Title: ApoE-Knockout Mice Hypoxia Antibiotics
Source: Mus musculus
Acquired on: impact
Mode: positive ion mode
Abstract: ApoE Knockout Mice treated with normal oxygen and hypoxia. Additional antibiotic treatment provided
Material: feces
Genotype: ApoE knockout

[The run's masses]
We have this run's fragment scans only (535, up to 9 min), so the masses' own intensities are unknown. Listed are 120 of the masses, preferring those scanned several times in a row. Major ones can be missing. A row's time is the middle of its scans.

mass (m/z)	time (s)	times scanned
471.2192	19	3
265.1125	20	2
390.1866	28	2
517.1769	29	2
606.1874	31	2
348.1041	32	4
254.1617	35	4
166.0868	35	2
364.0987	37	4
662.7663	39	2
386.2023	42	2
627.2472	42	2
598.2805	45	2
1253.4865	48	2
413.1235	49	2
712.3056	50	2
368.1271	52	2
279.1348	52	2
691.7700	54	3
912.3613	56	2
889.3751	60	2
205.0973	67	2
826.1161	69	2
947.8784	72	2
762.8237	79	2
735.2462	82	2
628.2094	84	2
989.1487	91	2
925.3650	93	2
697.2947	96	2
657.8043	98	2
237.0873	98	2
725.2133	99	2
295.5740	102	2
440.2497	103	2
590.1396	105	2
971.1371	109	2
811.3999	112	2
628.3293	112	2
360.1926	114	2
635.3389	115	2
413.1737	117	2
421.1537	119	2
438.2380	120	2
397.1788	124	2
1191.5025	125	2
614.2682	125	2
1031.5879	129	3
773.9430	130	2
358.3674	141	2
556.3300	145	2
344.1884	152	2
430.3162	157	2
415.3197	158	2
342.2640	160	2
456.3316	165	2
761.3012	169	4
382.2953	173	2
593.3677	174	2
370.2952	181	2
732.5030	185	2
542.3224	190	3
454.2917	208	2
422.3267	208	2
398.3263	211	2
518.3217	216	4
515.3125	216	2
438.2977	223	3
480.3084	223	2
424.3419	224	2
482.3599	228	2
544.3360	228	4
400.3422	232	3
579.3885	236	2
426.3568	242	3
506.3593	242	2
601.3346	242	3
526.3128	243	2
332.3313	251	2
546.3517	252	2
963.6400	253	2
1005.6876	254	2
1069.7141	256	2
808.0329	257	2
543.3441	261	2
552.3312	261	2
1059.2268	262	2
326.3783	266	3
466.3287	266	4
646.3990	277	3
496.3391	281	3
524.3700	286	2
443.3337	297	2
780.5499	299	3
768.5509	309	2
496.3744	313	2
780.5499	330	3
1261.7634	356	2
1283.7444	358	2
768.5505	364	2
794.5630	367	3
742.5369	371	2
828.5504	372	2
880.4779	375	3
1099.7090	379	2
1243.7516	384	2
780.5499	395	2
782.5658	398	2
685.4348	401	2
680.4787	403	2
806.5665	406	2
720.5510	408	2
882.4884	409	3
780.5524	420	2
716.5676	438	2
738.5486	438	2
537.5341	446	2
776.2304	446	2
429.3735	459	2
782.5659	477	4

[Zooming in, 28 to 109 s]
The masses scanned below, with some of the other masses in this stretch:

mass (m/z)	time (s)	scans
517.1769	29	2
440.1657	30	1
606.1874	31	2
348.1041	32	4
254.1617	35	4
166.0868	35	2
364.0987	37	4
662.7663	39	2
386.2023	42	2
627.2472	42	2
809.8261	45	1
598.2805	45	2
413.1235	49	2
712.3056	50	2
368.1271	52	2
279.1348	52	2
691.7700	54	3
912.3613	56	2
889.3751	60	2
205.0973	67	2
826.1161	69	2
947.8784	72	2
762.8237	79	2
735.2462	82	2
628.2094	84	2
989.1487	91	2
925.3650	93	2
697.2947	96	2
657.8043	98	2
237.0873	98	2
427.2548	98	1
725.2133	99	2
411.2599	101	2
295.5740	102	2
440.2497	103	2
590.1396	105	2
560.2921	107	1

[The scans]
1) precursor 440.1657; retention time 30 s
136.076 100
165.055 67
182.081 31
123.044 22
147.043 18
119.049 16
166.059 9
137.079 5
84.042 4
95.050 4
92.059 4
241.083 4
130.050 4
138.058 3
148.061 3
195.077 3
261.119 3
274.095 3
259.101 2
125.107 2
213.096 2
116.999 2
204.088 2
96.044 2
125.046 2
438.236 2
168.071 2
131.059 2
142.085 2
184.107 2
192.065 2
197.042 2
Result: Ion C19H26N3O9+, likely [M+H]+ of C19H25N3O9; structure open. Likely class: Carboxylic acids and derivatives.
Chance of each structure for C19H25N3O9 [M+H]+:
  Glu-Glu-Tyr, NC(CCC(=O)O)C(=O)NC(CCC(=O)O)C(=O)NC(Cc1ccc(O)cc1)C(=O)O (0.43)
  other (0.57)
Annotated peaks:
  182.081 = C9H12NO3+
  165.055 = C9H9O3+
  147.043 = C9H7O2+
  136.076 = C8H10NO+
  123.044 = C7H7O2+
  119.049 = C8H7O+

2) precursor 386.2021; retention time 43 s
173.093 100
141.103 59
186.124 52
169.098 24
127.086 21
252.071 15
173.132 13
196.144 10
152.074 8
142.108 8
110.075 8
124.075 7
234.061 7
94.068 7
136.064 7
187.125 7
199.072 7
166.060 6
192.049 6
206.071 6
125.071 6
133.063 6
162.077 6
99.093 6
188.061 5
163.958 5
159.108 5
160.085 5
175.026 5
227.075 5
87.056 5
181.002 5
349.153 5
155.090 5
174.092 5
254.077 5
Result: Ion C16H28N5O6+, likely [M+H]+ of C16H27N5O6; structure open.
Chance of each structure for C16H27N5O6 [M+H]+:
  CC(C)C(NC(=O)C(N)CC(N)=O)C(=O)N1CCCC1C(=O)NCC(=O)O (in silico) (0.18)
  other (0.82)
Annotated peaks:
  206.071 = C13H8N3+
  199.072 = C8H11N2O4+
  196.144 = C10H18N3O+
  186.124 = C8H16N3O2+
  174.092 = C11H12NO+
  173.132 = C13H17+
  173.093 = C7H13N2O3+
  166.060 = C7H8N3O2+
  162.077 = C7H8N5+
  141.103 = C7H13N2O+
  127.086 = C6H11N2O+
  125.071 = C6H9N2O+
  124.075 = C7H10NO+
  87.056 = C3H7N2O+

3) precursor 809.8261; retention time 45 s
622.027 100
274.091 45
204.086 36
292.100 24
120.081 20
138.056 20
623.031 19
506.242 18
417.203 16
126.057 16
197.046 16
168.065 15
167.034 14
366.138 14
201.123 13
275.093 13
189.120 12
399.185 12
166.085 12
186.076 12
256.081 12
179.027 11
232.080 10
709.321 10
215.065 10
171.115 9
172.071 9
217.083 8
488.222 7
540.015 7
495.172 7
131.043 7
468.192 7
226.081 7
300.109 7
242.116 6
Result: By mass alone: 172.071 C6H10N3O3+, 120.081 C8H10N+. No formula scored well. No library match.

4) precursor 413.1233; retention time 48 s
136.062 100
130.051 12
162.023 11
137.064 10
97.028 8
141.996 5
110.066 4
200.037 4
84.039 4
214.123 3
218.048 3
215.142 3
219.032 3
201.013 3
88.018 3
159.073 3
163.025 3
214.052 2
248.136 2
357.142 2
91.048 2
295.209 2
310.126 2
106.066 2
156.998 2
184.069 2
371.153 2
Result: Ion C15H21N6O6S+, likely [M+H]+ of C15H20N6O6S; structure open. Likely class: 5'-deoxyribonucleosides.
Chance of each structure for C15H20N6O6S [M+H]+:
  CC(=O)NC(CSCC1OC(n2cnc3c(N)ncnc32)C(O)C1O)C(=O)O (in silico) (0.22)
  other (0.78)
Annotated peaks:
  141.996 = C5H4NO2S+
  136.062 = C5H6N5+
  130.051 = C5H8NO3+
  97.028 = C5H5O2+

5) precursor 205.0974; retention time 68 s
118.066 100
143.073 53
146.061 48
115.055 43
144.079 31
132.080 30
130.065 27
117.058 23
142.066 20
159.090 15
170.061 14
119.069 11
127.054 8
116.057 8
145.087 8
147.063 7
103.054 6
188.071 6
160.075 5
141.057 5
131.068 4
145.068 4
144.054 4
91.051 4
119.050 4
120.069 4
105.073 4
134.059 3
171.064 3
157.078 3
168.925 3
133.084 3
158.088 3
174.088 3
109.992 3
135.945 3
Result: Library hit: Tryptophan; C11H12N2O2; [M+H]+; NC(Cc1c[nH]c2ccccc12)C(=O)O. No standard was run, so an isomer is possible. Belongs to Indoles and derivatives.
Annotated peaks:
  143.073 = C10H9N+•
  132.080 = C9H10N+ (piece *Cc1c[nH]c2ccccc12)
  130.065 = C9H8N+ indolylmethyl (quinolinium)
  127.054 = C10H7+
  118.066 = C8H8N+ (piece *c1c[nH]c2ccccc12)
  117.058 = C8H7N+•
  103.054 = C8H7+

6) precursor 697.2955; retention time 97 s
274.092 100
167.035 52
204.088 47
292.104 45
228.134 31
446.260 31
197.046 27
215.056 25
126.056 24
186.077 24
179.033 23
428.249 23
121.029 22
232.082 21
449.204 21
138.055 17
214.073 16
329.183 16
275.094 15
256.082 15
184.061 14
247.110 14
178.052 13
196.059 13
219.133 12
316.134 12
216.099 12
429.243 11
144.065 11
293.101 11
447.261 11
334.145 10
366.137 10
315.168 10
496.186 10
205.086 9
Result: By mass alone: 144.065 C6H10NO3+, 138.055 C7H8NO2+, 126.056 C6H8NO2+. No formula scored well. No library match.

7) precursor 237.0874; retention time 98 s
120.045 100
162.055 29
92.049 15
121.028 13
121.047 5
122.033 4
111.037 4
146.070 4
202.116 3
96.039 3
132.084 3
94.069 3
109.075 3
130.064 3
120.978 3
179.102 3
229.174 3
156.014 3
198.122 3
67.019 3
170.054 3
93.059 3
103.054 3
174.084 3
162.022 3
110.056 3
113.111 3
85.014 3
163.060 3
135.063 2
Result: Tentatively 2-[(4-acetamidobenzoyl)amino]acetic acid, CC(=O)Nc1ccc(C(=O)NCC(=O)O)cc1 (C11H12N2O4, [M+H]+). Likely class: Benzene and substituted derivatives. This scan alone may not settle the call.
Chance of each structure for C11H12N2O4 [M+H]+:
  2-[(4-acetamidobenzoyl)amino]acetic acid, CC(=O)Nc1ccc(C(=O)NCC(=O)O)cc1 (0.68)
  other (0.32)
Annotated peaks:
  162.055 = C9H8NO2+
  121.028 = C7H5O2+
  120.045 = C7H6NO+
  92.049 = C6H6N+

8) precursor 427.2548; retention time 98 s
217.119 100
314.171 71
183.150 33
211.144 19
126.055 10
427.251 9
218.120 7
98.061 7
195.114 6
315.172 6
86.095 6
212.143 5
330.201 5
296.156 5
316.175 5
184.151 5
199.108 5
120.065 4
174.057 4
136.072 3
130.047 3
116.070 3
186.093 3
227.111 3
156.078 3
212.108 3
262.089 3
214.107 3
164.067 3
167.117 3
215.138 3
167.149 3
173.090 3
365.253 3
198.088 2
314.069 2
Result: Ion C20H35N4O6+, likely [M+H]+ of C20H34N4O6; structure open.
Chance of each structure for C20H34N4O6 [M+H]+:
  CC(C)CC(N)C(=O)N1CCCC1C(=O)N1CCCC1C(=O)NC(C(=O)O)C(C)O (in silico) (0.12)
  CCC(C)C(N)C(=O)N1CCCC1C(=O)N1CCCC1C(=O)NC(C(=O)O)C(C)O (in silico) (0.08)
  other (0.80)
Annotated peaks:
  427.251 = C20H35N4O6+ precursor
  330.201 = C15H28N3O5+
  314.171 = C14H24N3O5+
  217.119 = C9H17N2O4+
  212.143 = C15H18N+
  211.144 = C11H19N2O2+
  199.108 = C9H15N2O3+
  183.150 = C10H19N2O+
  126.055 = C6H8NO2+
  120.065 = C4H10NO3+
  98.061 = C5H8NO+

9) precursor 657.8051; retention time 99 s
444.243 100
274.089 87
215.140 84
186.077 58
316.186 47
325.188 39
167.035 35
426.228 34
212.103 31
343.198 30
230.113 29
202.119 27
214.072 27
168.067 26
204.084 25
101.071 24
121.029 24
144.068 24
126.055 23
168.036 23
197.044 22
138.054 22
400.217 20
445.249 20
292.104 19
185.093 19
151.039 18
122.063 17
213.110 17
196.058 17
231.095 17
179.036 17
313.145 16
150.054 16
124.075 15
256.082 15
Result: By mass alone: 126.055 C6H8NO2+, 101.071 C4H9N2O+. No formula scored well. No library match.

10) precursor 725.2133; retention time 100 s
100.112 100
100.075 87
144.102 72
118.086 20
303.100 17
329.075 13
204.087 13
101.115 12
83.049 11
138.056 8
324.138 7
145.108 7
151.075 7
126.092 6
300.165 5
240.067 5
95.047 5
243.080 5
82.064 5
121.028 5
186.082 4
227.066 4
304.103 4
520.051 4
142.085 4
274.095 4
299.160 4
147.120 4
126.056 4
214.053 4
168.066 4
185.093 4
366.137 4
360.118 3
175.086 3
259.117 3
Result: By mass alone: 144.102 C7H14NO2+, 126.092 C7H12NO+, 118.086 C5H12NO2+, 100.112 C6H14N+. No formula scored well. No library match.

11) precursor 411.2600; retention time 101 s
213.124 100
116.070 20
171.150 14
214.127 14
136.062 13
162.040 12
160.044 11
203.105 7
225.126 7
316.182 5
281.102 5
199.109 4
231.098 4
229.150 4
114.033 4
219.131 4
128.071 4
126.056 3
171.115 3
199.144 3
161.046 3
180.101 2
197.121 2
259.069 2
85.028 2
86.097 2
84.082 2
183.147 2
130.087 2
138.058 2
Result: [M+H]+ of C20H34N4O5; a weak lead is CC(C)C(N)C(=O)NC(C(=O)N1CCCC1C(=O)N1CCCC1C(=O)O)C(C)C or something close to it. Likely class: Polypeptides.
Annotated peaks:
  225.126 = C16H17O+
  213.124 = C10H17N2O3+
  162.040 = C5H8NO5+
  116.070 = C5H10NO2+

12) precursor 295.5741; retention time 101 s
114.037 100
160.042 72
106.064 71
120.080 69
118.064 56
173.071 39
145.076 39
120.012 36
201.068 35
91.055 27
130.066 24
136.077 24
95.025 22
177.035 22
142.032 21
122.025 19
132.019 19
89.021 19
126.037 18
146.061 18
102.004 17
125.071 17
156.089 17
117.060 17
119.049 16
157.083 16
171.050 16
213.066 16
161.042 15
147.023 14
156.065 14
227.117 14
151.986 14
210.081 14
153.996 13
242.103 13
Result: By mass alone: 91.055 C7H7+. No formula scored well. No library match.

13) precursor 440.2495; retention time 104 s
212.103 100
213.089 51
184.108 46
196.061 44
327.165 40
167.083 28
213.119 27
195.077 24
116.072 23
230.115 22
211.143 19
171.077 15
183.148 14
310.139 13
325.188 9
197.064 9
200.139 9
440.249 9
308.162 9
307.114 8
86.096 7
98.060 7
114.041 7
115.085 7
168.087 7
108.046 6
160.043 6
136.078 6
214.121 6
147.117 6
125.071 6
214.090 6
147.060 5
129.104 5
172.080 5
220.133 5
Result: Ion C20H34N5O6+, likely [M+H]+ of C20H33N5O6; structure open.
Chance of each structure for C20H33N5O6 [M+H]+:
  CCC(C)C(N)C(=O)N1CCCC1C(=O)NC(CC(N)=O)C(=O)N1CCCC1C(=O)O (in silico) (0.07)
  CC(C)CC(N)C(=O)N1CCCC1C(=O)NC(CC(N)=O)C(=O)N1CCCC1C(=O)O (in silico) (0.05)
  other (0.88)
Annotated peaks:
  440.249 = C20H34N5O6+ precursor
  327.165 = C14H23N4O5+
  325.188 = C15H25N4O4+
  310.139 = C14H20N3O5+
  220.133 = C13H18NO2+
  213.119 = C5H17N4O5+
  213.089 = C12H11N3O+•
  212.103 = C9H14N3O3+
  211.143 = C11H19N2O2+
  200.139 = C9H18N3O2+
  195.077 = C9H11N2O3+
  184.108 = C8H14N3O2+
  183.148 = C10H19N2O+
  147.117 = C11H15+
  125.071 = C6H9N2O+
  98.060 = C5H8NO+
  86.096 = C5H12N+

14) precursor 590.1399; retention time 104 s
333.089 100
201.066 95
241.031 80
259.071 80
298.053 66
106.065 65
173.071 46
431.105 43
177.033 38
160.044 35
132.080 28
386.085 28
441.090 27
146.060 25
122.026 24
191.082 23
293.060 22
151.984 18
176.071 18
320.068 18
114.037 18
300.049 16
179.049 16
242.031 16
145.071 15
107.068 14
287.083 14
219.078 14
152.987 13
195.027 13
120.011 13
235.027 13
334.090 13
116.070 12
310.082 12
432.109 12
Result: Ion C22H32N5O8S3+, likely [M+H]+ of C22H31N5O8S3; structure open.
Chance of each structure for C22H31N5O8S3 [M+H]+:
  CC1(C)SC(C(NC(=O)C(N)c2ccccc2)C(=O)NC(CSSCC(N)C(=O)O)C(=O)O)NC1C(=O)O (in silico) (0.21)
  other (0.79)
Annotated peaks:
  441.090 = C17H21N4O6S2+
  431.105 = C16H23N4O6S2+
  386.085 = C15H20N3O5S2+
  201.066 = C11H9N2O2+
  195.027 = C13H7S+
  191.082 = C10H11N2O2+
  176.071 = C10H10NO2+
  173.071 = C10H9N2O+
  152.987 = C4HN4OS+
  151.984 = C3H6NO2S2+
  146.060 = C9H8NO+
  132.080 = C9H10N+
  122.026 = C3H8NO2S+
  120.011 = C3H6NO2S+
  116.070 = C5H10NO2+
  114.037 = C5H8NS+
  106.065 = C7H8N+

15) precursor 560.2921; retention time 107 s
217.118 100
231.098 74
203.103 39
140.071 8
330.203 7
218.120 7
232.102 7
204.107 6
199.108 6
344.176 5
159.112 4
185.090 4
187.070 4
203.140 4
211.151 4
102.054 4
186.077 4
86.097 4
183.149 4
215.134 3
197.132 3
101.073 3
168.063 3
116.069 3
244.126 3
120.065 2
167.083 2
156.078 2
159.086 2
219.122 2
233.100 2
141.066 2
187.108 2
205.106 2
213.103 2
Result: Ion C24H42N5O10+, likely [M+H]+ of C24H41N5O10; structure open. Likely class: Polypeptides.
Annotated peaks:
  344.176 = C10H26N5O8+
  330.203 = C15H28N3O5+
  231.098 = C9H15N2O5+
  217.118 = C9H17N2O4+
  203.103 = C8H15N2O4+
  199.108 = C9H15N2O3+
  159.112 = C7H15N2O2+
  140.071 = C7H10NO2+

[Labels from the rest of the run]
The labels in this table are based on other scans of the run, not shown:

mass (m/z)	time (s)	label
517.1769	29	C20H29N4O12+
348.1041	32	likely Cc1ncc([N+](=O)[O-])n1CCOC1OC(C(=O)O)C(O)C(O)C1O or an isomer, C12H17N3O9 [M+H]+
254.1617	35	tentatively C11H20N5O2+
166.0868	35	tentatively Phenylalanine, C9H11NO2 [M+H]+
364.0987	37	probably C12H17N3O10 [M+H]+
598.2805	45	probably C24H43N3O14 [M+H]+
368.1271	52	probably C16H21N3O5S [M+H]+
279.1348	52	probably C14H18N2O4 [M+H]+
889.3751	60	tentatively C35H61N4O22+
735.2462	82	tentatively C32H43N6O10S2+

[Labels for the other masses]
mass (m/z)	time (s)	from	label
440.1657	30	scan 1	probably C19H25N3O9 [M+H]+
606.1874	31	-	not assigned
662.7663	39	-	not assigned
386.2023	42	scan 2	probably C16H27N5O6 [M+H]+
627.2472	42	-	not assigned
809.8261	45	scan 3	not assigned
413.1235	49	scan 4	probably C15H20N6O6S [M+H]+
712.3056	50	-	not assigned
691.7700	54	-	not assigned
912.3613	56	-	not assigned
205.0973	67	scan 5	putatively Tryptophan, C11H12N2O2 [M+H]+
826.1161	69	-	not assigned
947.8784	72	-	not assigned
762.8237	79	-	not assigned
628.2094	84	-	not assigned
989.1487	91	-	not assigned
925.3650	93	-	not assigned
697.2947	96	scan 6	not assigned
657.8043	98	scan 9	not assigned
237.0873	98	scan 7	tentatively 2-[(4-acetamidobenzoyl)amino]acetic acid, C11H12N2O4 [M+H]+
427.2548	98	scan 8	probably C20H34N4O6 [M+H]+
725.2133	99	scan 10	not assigned
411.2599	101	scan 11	tentatively CC(C)C(N)C(=O)NC(C(=O)N1CCCC1C(=O)N1CCCC1C(=O)O)C(C)C or an isomer, C20H34N4O5 [M+H]+
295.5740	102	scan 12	not assigned
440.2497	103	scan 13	probably C20H33N5O6 [M+H]+
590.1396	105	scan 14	probably C22H31N5O8S3 [M+H]+
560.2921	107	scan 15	probably C24H41N5O10 [M+H]+